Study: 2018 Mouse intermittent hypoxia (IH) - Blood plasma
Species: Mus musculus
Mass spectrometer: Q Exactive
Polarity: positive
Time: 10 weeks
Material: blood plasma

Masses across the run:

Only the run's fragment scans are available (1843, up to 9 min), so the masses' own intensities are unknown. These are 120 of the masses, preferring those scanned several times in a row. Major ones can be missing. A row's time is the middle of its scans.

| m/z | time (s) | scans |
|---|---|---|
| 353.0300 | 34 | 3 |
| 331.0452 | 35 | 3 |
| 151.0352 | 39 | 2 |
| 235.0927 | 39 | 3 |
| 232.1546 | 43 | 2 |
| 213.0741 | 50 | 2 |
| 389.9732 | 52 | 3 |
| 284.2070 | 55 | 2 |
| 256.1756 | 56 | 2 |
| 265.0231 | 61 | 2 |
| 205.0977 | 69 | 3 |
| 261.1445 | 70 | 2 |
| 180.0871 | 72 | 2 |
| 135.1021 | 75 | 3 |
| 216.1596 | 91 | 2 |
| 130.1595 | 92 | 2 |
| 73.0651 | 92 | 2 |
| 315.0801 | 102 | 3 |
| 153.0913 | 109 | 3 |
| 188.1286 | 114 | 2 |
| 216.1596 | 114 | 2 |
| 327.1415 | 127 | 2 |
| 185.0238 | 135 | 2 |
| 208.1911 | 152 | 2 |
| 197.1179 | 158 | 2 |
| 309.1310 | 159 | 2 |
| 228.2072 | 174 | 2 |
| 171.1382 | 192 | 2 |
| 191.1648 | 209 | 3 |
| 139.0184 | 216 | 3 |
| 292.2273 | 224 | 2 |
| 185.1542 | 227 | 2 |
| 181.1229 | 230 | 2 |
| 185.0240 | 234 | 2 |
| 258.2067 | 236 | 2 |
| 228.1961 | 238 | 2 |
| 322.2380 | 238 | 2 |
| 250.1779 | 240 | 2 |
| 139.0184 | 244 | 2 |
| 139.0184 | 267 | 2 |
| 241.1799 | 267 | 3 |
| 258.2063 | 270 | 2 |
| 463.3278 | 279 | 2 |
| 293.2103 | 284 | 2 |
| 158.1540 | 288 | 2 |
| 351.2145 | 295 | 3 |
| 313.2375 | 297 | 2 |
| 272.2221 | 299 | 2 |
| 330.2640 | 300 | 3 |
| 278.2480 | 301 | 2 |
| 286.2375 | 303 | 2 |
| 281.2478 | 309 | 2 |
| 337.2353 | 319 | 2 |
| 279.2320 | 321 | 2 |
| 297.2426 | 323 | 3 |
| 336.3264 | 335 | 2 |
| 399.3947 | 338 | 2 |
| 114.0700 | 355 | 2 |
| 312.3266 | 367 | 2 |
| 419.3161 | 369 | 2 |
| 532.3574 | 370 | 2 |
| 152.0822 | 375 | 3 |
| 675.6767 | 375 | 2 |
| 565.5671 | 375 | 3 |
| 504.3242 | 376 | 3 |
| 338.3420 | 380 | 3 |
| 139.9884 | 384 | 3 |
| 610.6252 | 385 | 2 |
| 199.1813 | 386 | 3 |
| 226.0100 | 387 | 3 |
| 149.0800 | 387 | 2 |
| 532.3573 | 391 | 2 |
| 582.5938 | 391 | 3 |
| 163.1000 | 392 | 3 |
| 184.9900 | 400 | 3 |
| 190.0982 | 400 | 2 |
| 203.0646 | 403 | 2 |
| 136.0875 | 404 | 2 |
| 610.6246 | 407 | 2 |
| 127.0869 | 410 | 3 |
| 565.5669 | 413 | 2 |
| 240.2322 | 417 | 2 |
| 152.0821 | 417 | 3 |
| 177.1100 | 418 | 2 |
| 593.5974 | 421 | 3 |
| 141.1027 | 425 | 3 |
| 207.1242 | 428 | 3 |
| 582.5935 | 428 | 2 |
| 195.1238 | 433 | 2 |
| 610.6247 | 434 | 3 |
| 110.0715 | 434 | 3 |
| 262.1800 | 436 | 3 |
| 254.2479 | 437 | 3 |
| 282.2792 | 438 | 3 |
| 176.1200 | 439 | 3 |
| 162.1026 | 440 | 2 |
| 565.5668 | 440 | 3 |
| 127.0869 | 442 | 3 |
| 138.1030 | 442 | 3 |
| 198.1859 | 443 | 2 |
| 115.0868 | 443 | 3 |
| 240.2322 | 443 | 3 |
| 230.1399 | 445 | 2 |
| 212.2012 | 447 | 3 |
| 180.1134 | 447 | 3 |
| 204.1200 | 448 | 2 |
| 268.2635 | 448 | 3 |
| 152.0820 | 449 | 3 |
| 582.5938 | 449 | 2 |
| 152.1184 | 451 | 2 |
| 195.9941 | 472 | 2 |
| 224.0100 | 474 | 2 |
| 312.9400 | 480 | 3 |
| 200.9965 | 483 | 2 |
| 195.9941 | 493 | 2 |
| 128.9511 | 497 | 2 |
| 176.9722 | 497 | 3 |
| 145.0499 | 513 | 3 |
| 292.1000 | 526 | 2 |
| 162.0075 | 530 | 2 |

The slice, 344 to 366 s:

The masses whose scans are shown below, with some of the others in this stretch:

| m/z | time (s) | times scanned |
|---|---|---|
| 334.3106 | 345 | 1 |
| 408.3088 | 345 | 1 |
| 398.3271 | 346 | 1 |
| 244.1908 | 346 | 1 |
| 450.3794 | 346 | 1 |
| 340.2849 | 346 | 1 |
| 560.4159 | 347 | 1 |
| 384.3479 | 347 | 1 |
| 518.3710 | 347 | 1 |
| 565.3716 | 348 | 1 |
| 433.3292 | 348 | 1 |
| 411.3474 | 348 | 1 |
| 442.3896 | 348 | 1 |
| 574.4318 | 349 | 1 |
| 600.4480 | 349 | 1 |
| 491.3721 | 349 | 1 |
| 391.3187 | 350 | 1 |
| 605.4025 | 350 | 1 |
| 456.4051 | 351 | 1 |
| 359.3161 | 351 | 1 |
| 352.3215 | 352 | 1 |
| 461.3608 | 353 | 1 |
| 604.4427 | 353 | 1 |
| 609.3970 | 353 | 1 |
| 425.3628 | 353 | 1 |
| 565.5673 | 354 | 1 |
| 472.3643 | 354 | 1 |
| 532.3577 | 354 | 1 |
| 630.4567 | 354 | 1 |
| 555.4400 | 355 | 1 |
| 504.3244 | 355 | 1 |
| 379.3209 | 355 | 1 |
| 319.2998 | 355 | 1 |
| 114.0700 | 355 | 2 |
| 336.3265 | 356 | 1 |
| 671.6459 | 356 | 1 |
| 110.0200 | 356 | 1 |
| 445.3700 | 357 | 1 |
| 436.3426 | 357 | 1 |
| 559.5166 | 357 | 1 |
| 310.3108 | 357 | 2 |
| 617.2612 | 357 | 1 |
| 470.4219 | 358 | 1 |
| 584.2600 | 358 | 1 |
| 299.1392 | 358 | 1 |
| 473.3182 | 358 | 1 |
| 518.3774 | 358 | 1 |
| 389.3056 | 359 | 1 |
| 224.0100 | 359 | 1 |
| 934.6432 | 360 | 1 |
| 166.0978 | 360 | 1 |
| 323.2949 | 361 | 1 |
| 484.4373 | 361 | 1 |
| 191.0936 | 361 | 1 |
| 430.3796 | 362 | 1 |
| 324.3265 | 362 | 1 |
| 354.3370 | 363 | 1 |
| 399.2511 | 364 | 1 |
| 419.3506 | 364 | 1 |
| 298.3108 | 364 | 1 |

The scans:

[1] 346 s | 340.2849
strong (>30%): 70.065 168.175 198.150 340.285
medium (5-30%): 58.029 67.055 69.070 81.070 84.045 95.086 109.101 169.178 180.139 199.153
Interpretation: Composition C20H38NO3+; not identified further.
Peak assignments:
58.029 C2H4NO+
67.055 C5H7+
69.070 C5H9+
70.065 C4H8N+
81.070 C6H9+
84.045 C4H6NO+
95.086 C7H11+
109.101 C8H13+
168.175 C11H22N+
180.139 C11H18NO+
198.150 C11H20NO2+
340.285 C20H38NO3+ (precursor)

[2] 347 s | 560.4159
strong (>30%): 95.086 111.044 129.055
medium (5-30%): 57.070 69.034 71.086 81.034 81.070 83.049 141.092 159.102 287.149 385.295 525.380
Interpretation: C30H58NO8+; most likely C30H54O8 as [M+NH4]+. No structure assigned.
Peak assignments:
57.070 C4H9+
69.034 C4H5O+
71.086 C5H11+
81.034 C5H5O+
81.070 C6H9+
83.049 C5H7O+
95.086 C7H11+
111.044 C6H7O2+
129.055 C6H9O3+
141.092 C8H13O2+
159.102 C8H15O3+
287.149 C14H23O6+
385.295 C22H41O5+
525.380 C30H53O7+

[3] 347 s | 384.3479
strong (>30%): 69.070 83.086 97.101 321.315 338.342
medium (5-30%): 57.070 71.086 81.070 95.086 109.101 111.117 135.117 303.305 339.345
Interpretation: C23H46NO3+; most likely C23H45NO3 as [M+H]+. No structure assigned.
Peak assignments:
57.070 C4H9+
69.070 C5H9+
71.086 C5H11+
81.070 C6H9+
83.086 C6H11+
95.086 C7H11+
97.101 C7H13+
109.101 C8H13+
111.117 C8H15+
135.117 C10H15+
303.305 C22H39+
321.315 C22H41O+
338.342 C22H44NO+

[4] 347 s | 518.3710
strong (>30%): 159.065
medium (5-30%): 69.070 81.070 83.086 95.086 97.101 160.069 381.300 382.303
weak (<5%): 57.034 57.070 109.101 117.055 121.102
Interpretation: C27H52NO8+; most likely C27H48O8 as [M+NH4]+. No structure assigned.
Ranked candidates for C27H48O8 [M+NH4]+:
2,3-diacetyloxypropyl 12-acetyloxyoctadecanoate, CCCCCCC(CCCCCCCCCCC(=O)OCC(COC(C)=O)OC(C)=O)OC(C)=O: 0.45
1,3-diacetyloxypropan-2-yl 12-acetyloxyoctadecanoate, CCCCCCC(CCCCCCCCCCC(=O)OC(COC(C)=O)COC(C)=O)OC(C)=O: 0.07
CCCCCCCC(CCCCCCCCCC(=O)OCC(COC(C)=O)OC(C)=O)OC(C)=O: 0.06
2,3-diacetyloxypropyl 9-acetyloxyoctadecanoate, CCCCCCCCCC(CCCCCCCC(=O)OCC(COC(C)=O)OC(C)=O)OC(C)=O: 0.04
1,3-diacetyloxypropan-2-yl 10-acetyloxyoctadecanoate, CCCCCCCCC(CCCCCCCCC(=O)OC(COC(C)=O)COC(C)=O)OC(C)=O: 0.03
none of these: 0.35
Peak assignments:
57.034 C3H5O+
69.070 C5H9+
81.070 C6H9+
83.086 C6H11+
95.086 C7H11+
97.101 C7H13+
109.101 C8H13+
121.102 C9H13+
159.065 C7H11O4+
381.300 C23H41O4+

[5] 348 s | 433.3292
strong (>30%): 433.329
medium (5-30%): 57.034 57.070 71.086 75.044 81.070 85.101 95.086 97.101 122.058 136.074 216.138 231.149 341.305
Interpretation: Composition C25H46NaO4+; not identified further. This ion alone may not settle the call.
Peak assignments:
57.034 C3H5O+
57.070 C4H9+
71.086 C5H11+
75.044 C3H7O2+
81.070 C6H9+
85.101 C6H13+
95.086 C7H11+
97.101 C7H13+
341.305 C21H41O3+
433.329 C25H46NaO4+ (precursor)

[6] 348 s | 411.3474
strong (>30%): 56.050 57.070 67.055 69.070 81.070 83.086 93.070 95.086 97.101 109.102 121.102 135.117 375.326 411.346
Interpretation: Composition C25H47O4+; not identified further.
Peak assignments:
57.070 C4H9+
67.055 C5H7+
69.070 C5H9+
81.070 C6H9+
83.086 C6H11+
93.070 C7H9+
95.086 C7H11+
97.101 C7H13+
109.102 C8H13+
121.102 C9H13+
135.117 C10H15+
375.326 C25H43O2+
411.346 C25H47O4+ (precursor)

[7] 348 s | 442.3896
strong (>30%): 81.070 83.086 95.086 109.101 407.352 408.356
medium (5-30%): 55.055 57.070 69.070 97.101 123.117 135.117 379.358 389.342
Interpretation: Composition C26H52NO4+; not identified further.
Peak assignments:
55.055 C4H7+
57.070 C4H9+
69.070 C5H9+
81.070 C6H9+
83.086 C6H11+
95.086 C7H11+
97.101 C7H13+
109.101 C8H13+
123.117 C9H15+
135.117 C10H15+
379.358 C25H47O2+
389.342 C26H45O2+
407.352 C26H47O3+

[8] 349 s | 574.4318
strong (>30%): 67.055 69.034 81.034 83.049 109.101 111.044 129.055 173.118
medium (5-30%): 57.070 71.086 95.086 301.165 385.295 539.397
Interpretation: C31H60NO8+; most likely C31H56O8 as [M+NH4]+. No structure assigned.
Peak assignments:
57.070 C4H9+
67.055 C5H7+
69.034 C4H5O+
71.086 C5H11+
81.034 C5H5O+
83.049 C5H7O+
95.086 C7H11+
109.101 C8H13+
111.044 C6H7O2+
129.055 C6H9O3+
173.118 C9H17O3+
301.165 C15H25O6+
385.295 C22H41O5+
539.397 C31H55O7+

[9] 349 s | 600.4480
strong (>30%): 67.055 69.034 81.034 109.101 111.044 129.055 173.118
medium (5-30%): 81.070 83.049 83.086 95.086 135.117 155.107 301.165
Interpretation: C33H62NO8+; most likely C33H58O8 as [M+NH4]+. No structure assigned.
Peak assignments:
67.055 C5H7+
69.034 C4H5O+
81.034 C5H5O+
81.070 C6H9+
83.049 C5H7O+
83.086 C6H11+
95.086 C7H11+
109.101 C8H13+
111.044 C6H7O2+
129.055 C6H9O3+
135.117 C10H15+
155.107 C9H15O2+
173.118 C9H17O3+
301.165 C15H25O6+

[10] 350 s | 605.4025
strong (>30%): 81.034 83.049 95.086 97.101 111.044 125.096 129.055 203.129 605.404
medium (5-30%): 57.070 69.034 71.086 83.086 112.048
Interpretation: Appears at about the same time as scan 9, and the two masses fit one molecule, C33H58O8, as [M+NH4]+ there and [M+Na]+ here. The ion is then C33H58NaO8+.
Peak assignments:
57.070 C4H9+
69.034 C4H5O+
71.086 C5H11+
81.034 C5H5O+
83.049 C5H7O+
83.086 C6H11+
95.086 C7H11+
97.101 C7H13+
111.044 C6H7O2+
125.096 C8H13O+
129.055 C6H9O3+
203.129 C10H19O4+
605.404 C33H58NaO8+ (precursor)

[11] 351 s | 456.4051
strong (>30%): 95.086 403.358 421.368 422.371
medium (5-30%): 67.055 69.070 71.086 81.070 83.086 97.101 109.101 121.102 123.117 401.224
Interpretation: C27H54NO4+; most likely C27H50O4 as [M+NH4]+. No structure assigned.
Peak assignments:
67.055 C5H7+
69.070 C5H9+
71.086 C5H11+
81.070 C6H9+
83.086 C6H11+
95.086 C7H11+
97.101 C7H13+
109.101 C8H13+
121.102 C9H13+
123.117 C9H15+
403.358 C27H47O2+
421.368 C27H49O3+

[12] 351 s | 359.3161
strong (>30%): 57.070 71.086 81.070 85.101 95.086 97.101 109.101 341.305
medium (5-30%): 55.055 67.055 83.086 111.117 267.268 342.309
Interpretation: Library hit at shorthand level: MG 18:0 | C21H42O4 | [M+H]+. The spectrum gives chain length, not branching or attachment site. Compound class: monoacylglycerol.
Peak assignments:
55.055 C4H7+
57.070 C4H9+
67.055 C5H7+
71.086 C5H11+
81.070 C6H9+
83.086 C6H11+
85.101 C6H13+
95.086 C7H11+
97.101 C7H13+
109.101 C8H13+
111.117 C8H15+
267.268 C18H35O+
341.305 C21H41O3+

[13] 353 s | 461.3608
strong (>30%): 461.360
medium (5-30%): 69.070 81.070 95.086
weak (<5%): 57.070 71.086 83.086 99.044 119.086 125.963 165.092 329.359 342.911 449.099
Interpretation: Comes out with scan 11, and the two masses fit one molecule, C27H50O4, as [M+NH4]+ there and [M+Na]+ here. So this ion is probably C27H50NaO4+.
Peak assignments:
57.070 C4H9+
69.070 C5H9+
71.086 C5H11+
81.070 C6H9+
83.086 C6H11+
95.086 C7H11+
99.044 C5H7O2+
119.086 C9H11+
165.092 C10H13O2+
461.360 C27H50NaO4+ (precursor)

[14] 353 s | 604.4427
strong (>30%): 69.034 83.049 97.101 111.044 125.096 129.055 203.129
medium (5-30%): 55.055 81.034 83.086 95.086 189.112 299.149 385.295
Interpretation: C32H62NO9+; most likely C32H58O9 as [M+NH4]+. No structure assigned.
Peak assignments:
55.055 C4H7+
69.034 C4H5O+
81.034 C5H5O+
83.049 C5H7O+
83.086 C6H11+
95.086 C7H11+
97.101 C7H13+
111.044 C6H7O2+
125.096 C8H13O+
129.055 C6H9O3+
189.112 C9H17O4+
203.129 C10H19O4+
299.149 C15H23O6+
385.295 C22H41O5+

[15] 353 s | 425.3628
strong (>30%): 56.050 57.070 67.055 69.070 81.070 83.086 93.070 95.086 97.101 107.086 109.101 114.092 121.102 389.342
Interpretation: C26H49O4+; most likely C26H48O4 as [M+H]+. No structure assigned.
Peak assignments:
57.070 C4H9+
67.055 C5H7+
69.070 C5H9+
81.070 C6H9+
83.086 C6H11+
93.070 C7H9+
95.086 C7H11+
97.101 C7H13+
107.086 C8H11+
109.101 C8H13+
121.102 C9H13+
389.342 C26H45O2+

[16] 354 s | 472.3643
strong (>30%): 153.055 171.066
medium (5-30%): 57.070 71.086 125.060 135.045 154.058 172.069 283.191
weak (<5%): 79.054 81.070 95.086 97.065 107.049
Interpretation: C26H50NO6+; most likely C26H46O6 as [M+NH4]+. No structure assigned.
Peak assignments:
57.070 C4H9+
71.086 C5H11+
81.070 C6H9+
125.060 C7H9O2+
135.045 C8H7O2+
153.055 C8H9O3+
171.066 C8H11O4+
283.191 C16H27O4+

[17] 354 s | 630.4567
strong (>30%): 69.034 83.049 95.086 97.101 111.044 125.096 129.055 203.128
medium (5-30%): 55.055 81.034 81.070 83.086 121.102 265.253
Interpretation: Fragments with one fitting formula: 129.055 C6H9O3+, 125.096 C8H13O+, 121.102 C9H13+, 111.044 C6H7O2+, 97.101 C7H13+, 95.086 C7H11+, 83.086 C6H11+, 83.049 C5H7O+, 81.070 C6H9+, 81.034 C5H5O+, 69.034 C4H5O+, 55.055 C4H7+. Candidate ion formulas, none certain: C34H64NO9+, score 0.32.

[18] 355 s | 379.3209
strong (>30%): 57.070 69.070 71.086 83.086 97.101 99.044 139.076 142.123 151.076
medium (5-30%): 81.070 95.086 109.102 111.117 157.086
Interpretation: Composition C24H43O3+; not identified further.
Peak assignments:
57.070 C4H9+
69.070 C5H9+
71.086 C5H11+
81.070 C6H9+
83.086 C6H11+
95.086 C7H11+
97.101 C7H13+
99.044 C5H7O2+
109.102 C8H13+
111.117 C8H15+
139.076 C8H11O2+
151.076 C9H11O2+
157.086 C8H13O3+

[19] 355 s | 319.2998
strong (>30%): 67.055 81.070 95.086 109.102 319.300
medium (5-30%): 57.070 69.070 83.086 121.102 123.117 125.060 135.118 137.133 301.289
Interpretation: Composition C22H39O+; not identified further. Class: Fatty Acyls.
Peak assignments:
57.070 C4H9+
67.055 C5H7+
69.070 C5H9+
81.070 C6H9+
83.086 C6H11+
95.086 C7H11+
109.102 C8H13+
121.102 C9H13+
123.117 C9H15+
135.118 C10H15+
137.133 C10H17+
301.289 C22H37+
319.300 C22H39O+ (precursor)

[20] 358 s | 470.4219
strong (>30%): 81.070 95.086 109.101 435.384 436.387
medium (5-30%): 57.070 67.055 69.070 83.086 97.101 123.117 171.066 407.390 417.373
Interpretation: C28H56NO4+; most likely C28H52O4 as [M+NH4]+. No structure assigned.
Peak assignments:
57.070 C4H9+
67.055 C5H7+
69.070 C5H9+
81.070 C6H9+
83.086 C6H11+
95.086 C7H11+
97.101 C7H13+
109.101 C8H13+
123.117 C9H15+
171.066 C8H11O4+
407.390 C27H51O2+
417.373 C28H49O2+
435.384 C28H51O3+

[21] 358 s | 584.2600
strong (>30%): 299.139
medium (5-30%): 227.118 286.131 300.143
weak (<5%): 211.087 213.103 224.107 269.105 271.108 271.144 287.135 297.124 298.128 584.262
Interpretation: Candidate ion formulas, none certain: C30H38N3O9+, score 0.16.

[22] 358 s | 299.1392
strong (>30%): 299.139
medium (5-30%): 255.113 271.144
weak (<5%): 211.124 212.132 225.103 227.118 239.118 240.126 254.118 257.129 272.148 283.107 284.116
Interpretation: Tentative composition C17H19N2O3+.
Peak assignments:
211.124 C14H15N2+
212.132 C14H16N2+•
225.103 C14H13N2O+
227.118 C14H15N2O+
239.118 C15H15N2O+
240.126 C15H16N2O+•
254.118 C16H16NO2+
255.113 C15H15N2O2+
257.129 C15H17N2O2+
271.144 C16H19N2O2+
283.107 C16H15N2O3+
284.116 C16H16N2O3+•
299.139 C17H19N2O3+ (precursor)

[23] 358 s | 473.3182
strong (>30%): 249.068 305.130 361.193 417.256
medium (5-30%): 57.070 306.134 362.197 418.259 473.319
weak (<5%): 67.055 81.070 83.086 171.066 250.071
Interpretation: C29H46O3P+; most likely C29H45O3P as [M+H]+. No structure assigned. Class: Benzene and substituted derivatives.
Ranked candidates for C29H45O3P [M+H]+:
CC(C)(C)c1ccc(OP(C)(=O)Oc2ccc(C(C)(C)C)cc2C(C)(C)C)c(C(C)(C)C)c1: 0.25
bis(2,4-ditert-butylphenyl) methyl phosphite, COP(Oc1ccc(C(C)(C)C)cc1C(C)(C)C)Oc1ccc(C(C)(C)C)cc1C(C)(C)C: 0.14
Cc1cc(C(C)(C)C)c(OP(O)Oc2ccc(C(C)(C)C)cc2C(C)(C)C)c(C(C)(C)C)c1: 0.11
none of these: 0.50
Peak assignments:
57.070 C4H9+
249.068 C13H14O3P+
305.130 C17H22O3P+
361.193 C21H30O3P+
417.256 C25H38O3P+
473.319 C29H46O3P+ (precursor)

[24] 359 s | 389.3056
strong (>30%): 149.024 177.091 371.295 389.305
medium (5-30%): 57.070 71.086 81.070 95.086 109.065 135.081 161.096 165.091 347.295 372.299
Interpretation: Composition C25H41O3+; not identified further.
Peak assignments:
57.070 C4H9+
71.086 C5H11+
81.070 C6H9+
95.086 C7H11+
109.065 C7H9O+
135.081 C9H11O+
149.024 C8H5O3+
161.096 C11H13O+
165.091 C10H13O2+
177.091 C11H13O2+
347.295 C23H39O2+
371.295 C25H39O2+
389.305 C25H41O3+ (precursor)

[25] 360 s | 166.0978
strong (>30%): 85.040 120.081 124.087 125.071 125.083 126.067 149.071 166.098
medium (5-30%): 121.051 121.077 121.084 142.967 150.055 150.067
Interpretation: Composition C8H12N3O+; not identified further.
Peak assignments:
85.040 C3H5N2O+
121.077 C7H9N2+
124.087 C6H10N3+
125.071 C6H9N2O+
126.067 C5H8N3O+
149.071 C8H9N2O+
150.067 C7H8N3O+
166.098 C8H12N3O+ (precursor)

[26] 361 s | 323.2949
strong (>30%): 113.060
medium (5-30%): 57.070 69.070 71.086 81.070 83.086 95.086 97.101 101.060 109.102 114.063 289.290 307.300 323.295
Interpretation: Composition C21H39O2+; not identified further.
Peak assignments:
57.070 C4H9+
69.070 C5H9+
71.086 C5H11+
81.070 C6H9+
83.086 C6H11+
95.086 C7H11+
97.101 C7H13+
101.060 C5H9O2+
109.102 C8H13+
113.060 C6H9O2+
323.295 C21H39O2+ (precursor)

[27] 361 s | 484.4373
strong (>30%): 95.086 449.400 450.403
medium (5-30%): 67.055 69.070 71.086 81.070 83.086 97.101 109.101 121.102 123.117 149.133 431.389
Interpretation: Tentative composition C29H58NO4+.
Peak assignments:
67.055 C5H7+
69.070 C5H9+
71.086 C5H11+
81.070 C6H9+
83.086 C6H11+
95.086 C7H11+
97.101 C7H13+
109.101 C8H13+
121.102 C9H13+
123.117 C9H15+
149.133 C11H17+
431.389 C29H51O2+
449.400 C29H53O3+

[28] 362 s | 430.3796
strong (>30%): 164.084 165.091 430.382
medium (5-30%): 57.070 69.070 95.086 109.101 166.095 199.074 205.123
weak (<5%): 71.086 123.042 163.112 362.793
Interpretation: Fragments with one fitting formula: 165.091 C10H13O2+, 109.101 C8H13+, 95.086 C7H11+, 69.070 C5H9+, 57.070 C4H9+.

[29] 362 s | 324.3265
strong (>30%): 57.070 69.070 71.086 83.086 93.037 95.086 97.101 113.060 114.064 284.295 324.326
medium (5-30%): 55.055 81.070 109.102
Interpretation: Composition C21H42NO+; not identified further.
Peak assignments:
55.055 C4H7+
57.070 C4H9+
69.070 C5H9+
71.086 C5H11+
81.070 C6H9+
83.086 C6H11+
95.086 C7H11+
97.101 C7H13+
109.102 C8H13+
284.295 C18H38NO+
324.326 C21H42NO+ (precursor)

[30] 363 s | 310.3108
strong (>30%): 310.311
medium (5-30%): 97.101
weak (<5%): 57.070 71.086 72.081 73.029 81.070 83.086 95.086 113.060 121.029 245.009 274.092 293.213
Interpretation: Composition C20H40NO+; not identified further. Possibly formed in the source.
Peak assignments:
57.070 C4H9+
71.086 C5H11+
72.081 C4H10N+
81.070 C6H9+
83.086 C6H11+
95.086 C7H11+
97.101 C7H13+
310.311 C20H40NO+ (precursor)

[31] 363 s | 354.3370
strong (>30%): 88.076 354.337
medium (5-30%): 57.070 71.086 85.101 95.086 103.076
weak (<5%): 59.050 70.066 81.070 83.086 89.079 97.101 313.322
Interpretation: Composition C22H44NO2+; not identified further.
Ranked candidates for C22H43NO2 [M+H]+:
1-morpholin-4-yloctadecan-1-one, CCCCCCCCCCCCCCCCCC(=O)N1CCOCC1: 0.17
none of these: 0.83
Peak assignments:
57.070 C4H9+
71.086 C5H11+
85.101 C6H13+
88.076 C4H10NO+
95.086 C7H11+
103.076 C5H11O2+
354.337 C22H44NO2+ (precursor)

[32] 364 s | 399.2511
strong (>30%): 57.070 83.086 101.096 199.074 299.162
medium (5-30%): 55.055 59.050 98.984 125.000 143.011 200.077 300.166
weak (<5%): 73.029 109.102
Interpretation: [M+H]+ of C18H39O7P: Tri(butoxyethyl)phosphate, CCCCOCCOP(=O)(OCCOCCCC)OCCOCCCC. Class: Organic phosphoric acids and derivatives.
Ranked candidates for C18H39O7P [M+H]+:
Tri(butoxyethyl)phosphate, CCCCOCCOP(=O)(OCCOCCCC)OCCOCCCC: 0.96
none of these: 0.04
Peak assignments:
55.055 C4H7+
57.070 C4H9+
59.050 C3H7O+
83.086 C6H11+
98.984 H4O4P+
101.096 C6H13O+
125.000 C2H6O4P+
143.011 C2H8O5P+
199.074 C6H16O5P+
299.162 C12H28O6P+

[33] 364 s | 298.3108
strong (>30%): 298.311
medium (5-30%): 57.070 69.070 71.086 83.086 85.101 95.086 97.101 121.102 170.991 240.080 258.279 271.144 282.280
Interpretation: Composition C19H40NO+; not identified further.
Peak assignments:
57.070 C4H9+
69.070 C5H9+
71.086 C5H11+
83.086 C6H11+
85.101 C6H13+
95.086 C7H11+
97.101 C7H13+
121.102 C9H13+
258.279 C16H36NO+
282.280 C18H36NO+
298.311 C19H40NO+ (precursor)

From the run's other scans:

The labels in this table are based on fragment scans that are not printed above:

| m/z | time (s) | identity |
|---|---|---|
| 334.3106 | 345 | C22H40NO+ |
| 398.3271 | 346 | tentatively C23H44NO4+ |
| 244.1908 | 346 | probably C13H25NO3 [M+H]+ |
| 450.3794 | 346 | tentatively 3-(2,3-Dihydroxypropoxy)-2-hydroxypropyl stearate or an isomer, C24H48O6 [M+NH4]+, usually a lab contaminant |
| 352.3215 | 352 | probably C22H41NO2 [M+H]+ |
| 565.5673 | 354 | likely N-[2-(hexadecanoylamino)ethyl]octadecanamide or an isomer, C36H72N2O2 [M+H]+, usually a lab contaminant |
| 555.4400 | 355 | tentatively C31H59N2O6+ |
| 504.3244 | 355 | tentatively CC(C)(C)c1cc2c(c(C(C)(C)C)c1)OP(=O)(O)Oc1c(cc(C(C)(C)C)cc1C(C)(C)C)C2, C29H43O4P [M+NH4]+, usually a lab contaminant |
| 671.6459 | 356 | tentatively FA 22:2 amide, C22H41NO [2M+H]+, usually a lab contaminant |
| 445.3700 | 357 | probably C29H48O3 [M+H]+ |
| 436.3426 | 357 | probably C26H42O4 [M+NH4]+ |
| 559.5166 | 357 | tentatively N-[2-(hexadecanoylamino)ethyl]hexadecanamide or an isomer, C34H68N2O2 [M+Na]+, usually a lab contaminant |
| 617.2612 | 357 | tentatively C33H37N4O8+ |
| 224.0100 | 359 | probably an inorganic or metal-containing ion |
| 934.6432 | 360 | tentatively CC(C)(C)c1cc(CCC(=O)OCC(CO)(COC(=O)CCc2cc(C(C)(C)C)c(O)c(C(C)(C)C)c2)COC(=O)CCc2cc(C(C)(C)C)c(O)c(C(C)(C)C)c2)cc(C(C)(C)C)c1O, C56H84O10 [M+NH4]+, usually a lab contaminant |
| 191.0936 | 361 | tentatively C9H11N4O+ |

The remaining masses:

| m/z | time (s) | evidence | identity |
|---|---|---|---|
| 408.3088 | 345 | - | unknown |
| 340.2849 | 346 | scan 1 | C20H38NO3+ |
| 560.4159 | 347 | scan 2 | probably C30H54O8 [M+NH4]+ |
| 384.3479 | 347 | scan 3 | probably C23H45NO3 [M+H]+ |
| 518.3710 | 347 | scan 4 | probably C27H48O8 [M+NH4]+ |
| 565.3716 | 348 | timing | probably [M+Na]+ of the molecule that gives 560.4159 (C30H54O8) |
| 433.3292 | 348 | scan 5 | probably C25H46NaO4+ |
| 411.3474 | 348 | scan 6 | C25H47O4+ |
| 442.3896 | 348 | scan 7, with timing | probably [M+NH4]+ of the molecule that gives 425.3628 (C26H48O4) |
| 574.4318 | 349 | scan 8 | probably C31H56O8 [M+NH4]+ |
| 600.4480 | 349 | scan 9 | probably C33H58O8 [M+NH4]+ |
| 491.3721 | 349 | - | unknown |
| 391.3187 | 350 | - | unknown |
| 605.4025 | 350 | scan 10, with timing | probably [M+Na]+ of the molecule that gives 600.4480 (C33H58O8) |
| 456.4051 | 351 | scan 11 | probably C27H50O4 [M+NH4]+ |
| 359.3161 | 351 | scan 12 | putatively MG 18:0, C21H42O4 [M+H]+ |
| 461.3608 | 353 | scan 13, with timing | probably [M+Na]+ of the molecule that gives 456.4051 (C27H50O4) |
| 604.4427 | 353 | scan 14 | probably C32H58O9 [M+NH4]+ |
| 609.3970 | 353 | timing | probably [M+Na]+ of the molecule that gives 604.4427 (C32H58O9) |
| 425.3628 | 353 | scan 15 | probably C26H48O4 [M+H]+ |
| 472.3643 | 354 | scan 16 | probably C26H46O6 [M+NH4]+ |
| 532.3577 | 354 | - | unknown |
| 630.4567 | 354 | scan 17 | unknown |
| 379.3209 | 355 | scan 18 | C24H43O3+ |
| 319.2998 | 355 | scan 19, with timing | probably [M+H-NH3]+ of the molecule that gives 671.6459 (tentatively FA 22:2 amide), usually a lab contaminant |
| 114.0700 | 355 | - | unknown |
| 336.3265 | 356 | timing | probably [M+H]+ of the molecule that gives 671.6459 (tentatively FA 22:2 amide), usually a lab contaminant |
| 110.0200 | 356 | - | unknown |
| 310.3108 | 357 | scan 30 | C20H40NO+ |
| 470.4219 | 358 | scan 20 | probably C28H52O4 [M+NH4]+ |
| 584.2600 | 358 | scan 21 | unknown |
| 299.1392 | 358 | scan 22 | tentatively C17H19N2O3+ |
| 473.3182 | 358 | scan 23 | probably C29H45O3P [M+H]+ |
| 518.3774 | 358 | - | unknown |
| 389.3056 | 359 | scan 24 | C25H41O3+ |
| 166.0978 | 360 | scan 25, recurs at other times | C8H12N3O+ (perhaps background, or a peak's tail) |
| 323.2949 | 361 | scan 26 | C21H39O2+ |
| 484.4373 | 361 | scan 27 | tentatively C29H58NO4+ |
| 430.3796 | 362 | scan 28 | unknown |
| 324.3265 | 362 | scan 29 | C21H42NO+ |
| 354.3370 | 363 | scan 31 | C22H44NO2+ |
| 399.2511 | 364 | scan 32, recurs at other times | Tri(butoxyethyl)phosphate, C18H39O7P [M+H]+, usually a lab contaminant (perhaps background, or a peak's tail) |
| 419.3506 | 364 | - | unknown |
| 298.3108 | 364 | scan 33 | C19H40NO+ |

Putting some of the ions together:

- At 347 s, 2 masses probably come from one molecule, C30H54O8: 560.4159 [M+NH4]+ and 565.3716 [M+Na]+.
- At 349 s, 2 masses probably come from one molecule, C33H58O8: 600.4480 [M+NH4]+ and 605.4025 [M+Na]+.
- At 351 s, 2 masses probably come from one molecule, C27H50O4: 456.4051 [M+NH4]+ and 461.3608 [M+Na]+.
- At 353 s, 2 masses probably come from one molecule, C32H58O9: 604.4427 [M+NH4]+ and 609.3970 [M+Na]+.
- At 353 s, 2 masses probably come from one molecule, C26H48O4: 425.3628 [M+H]+ and 442.3896 [M+NH4]+.
- At 356 s, 3 masses probably come from one molecule, tentatively FA 22:2 amide (C22H41NO), usually a lab contaminant: 671.6459 [2M+H]+, 336.3265 [M+H]+ and 319.2998 [M+H-NH3]+.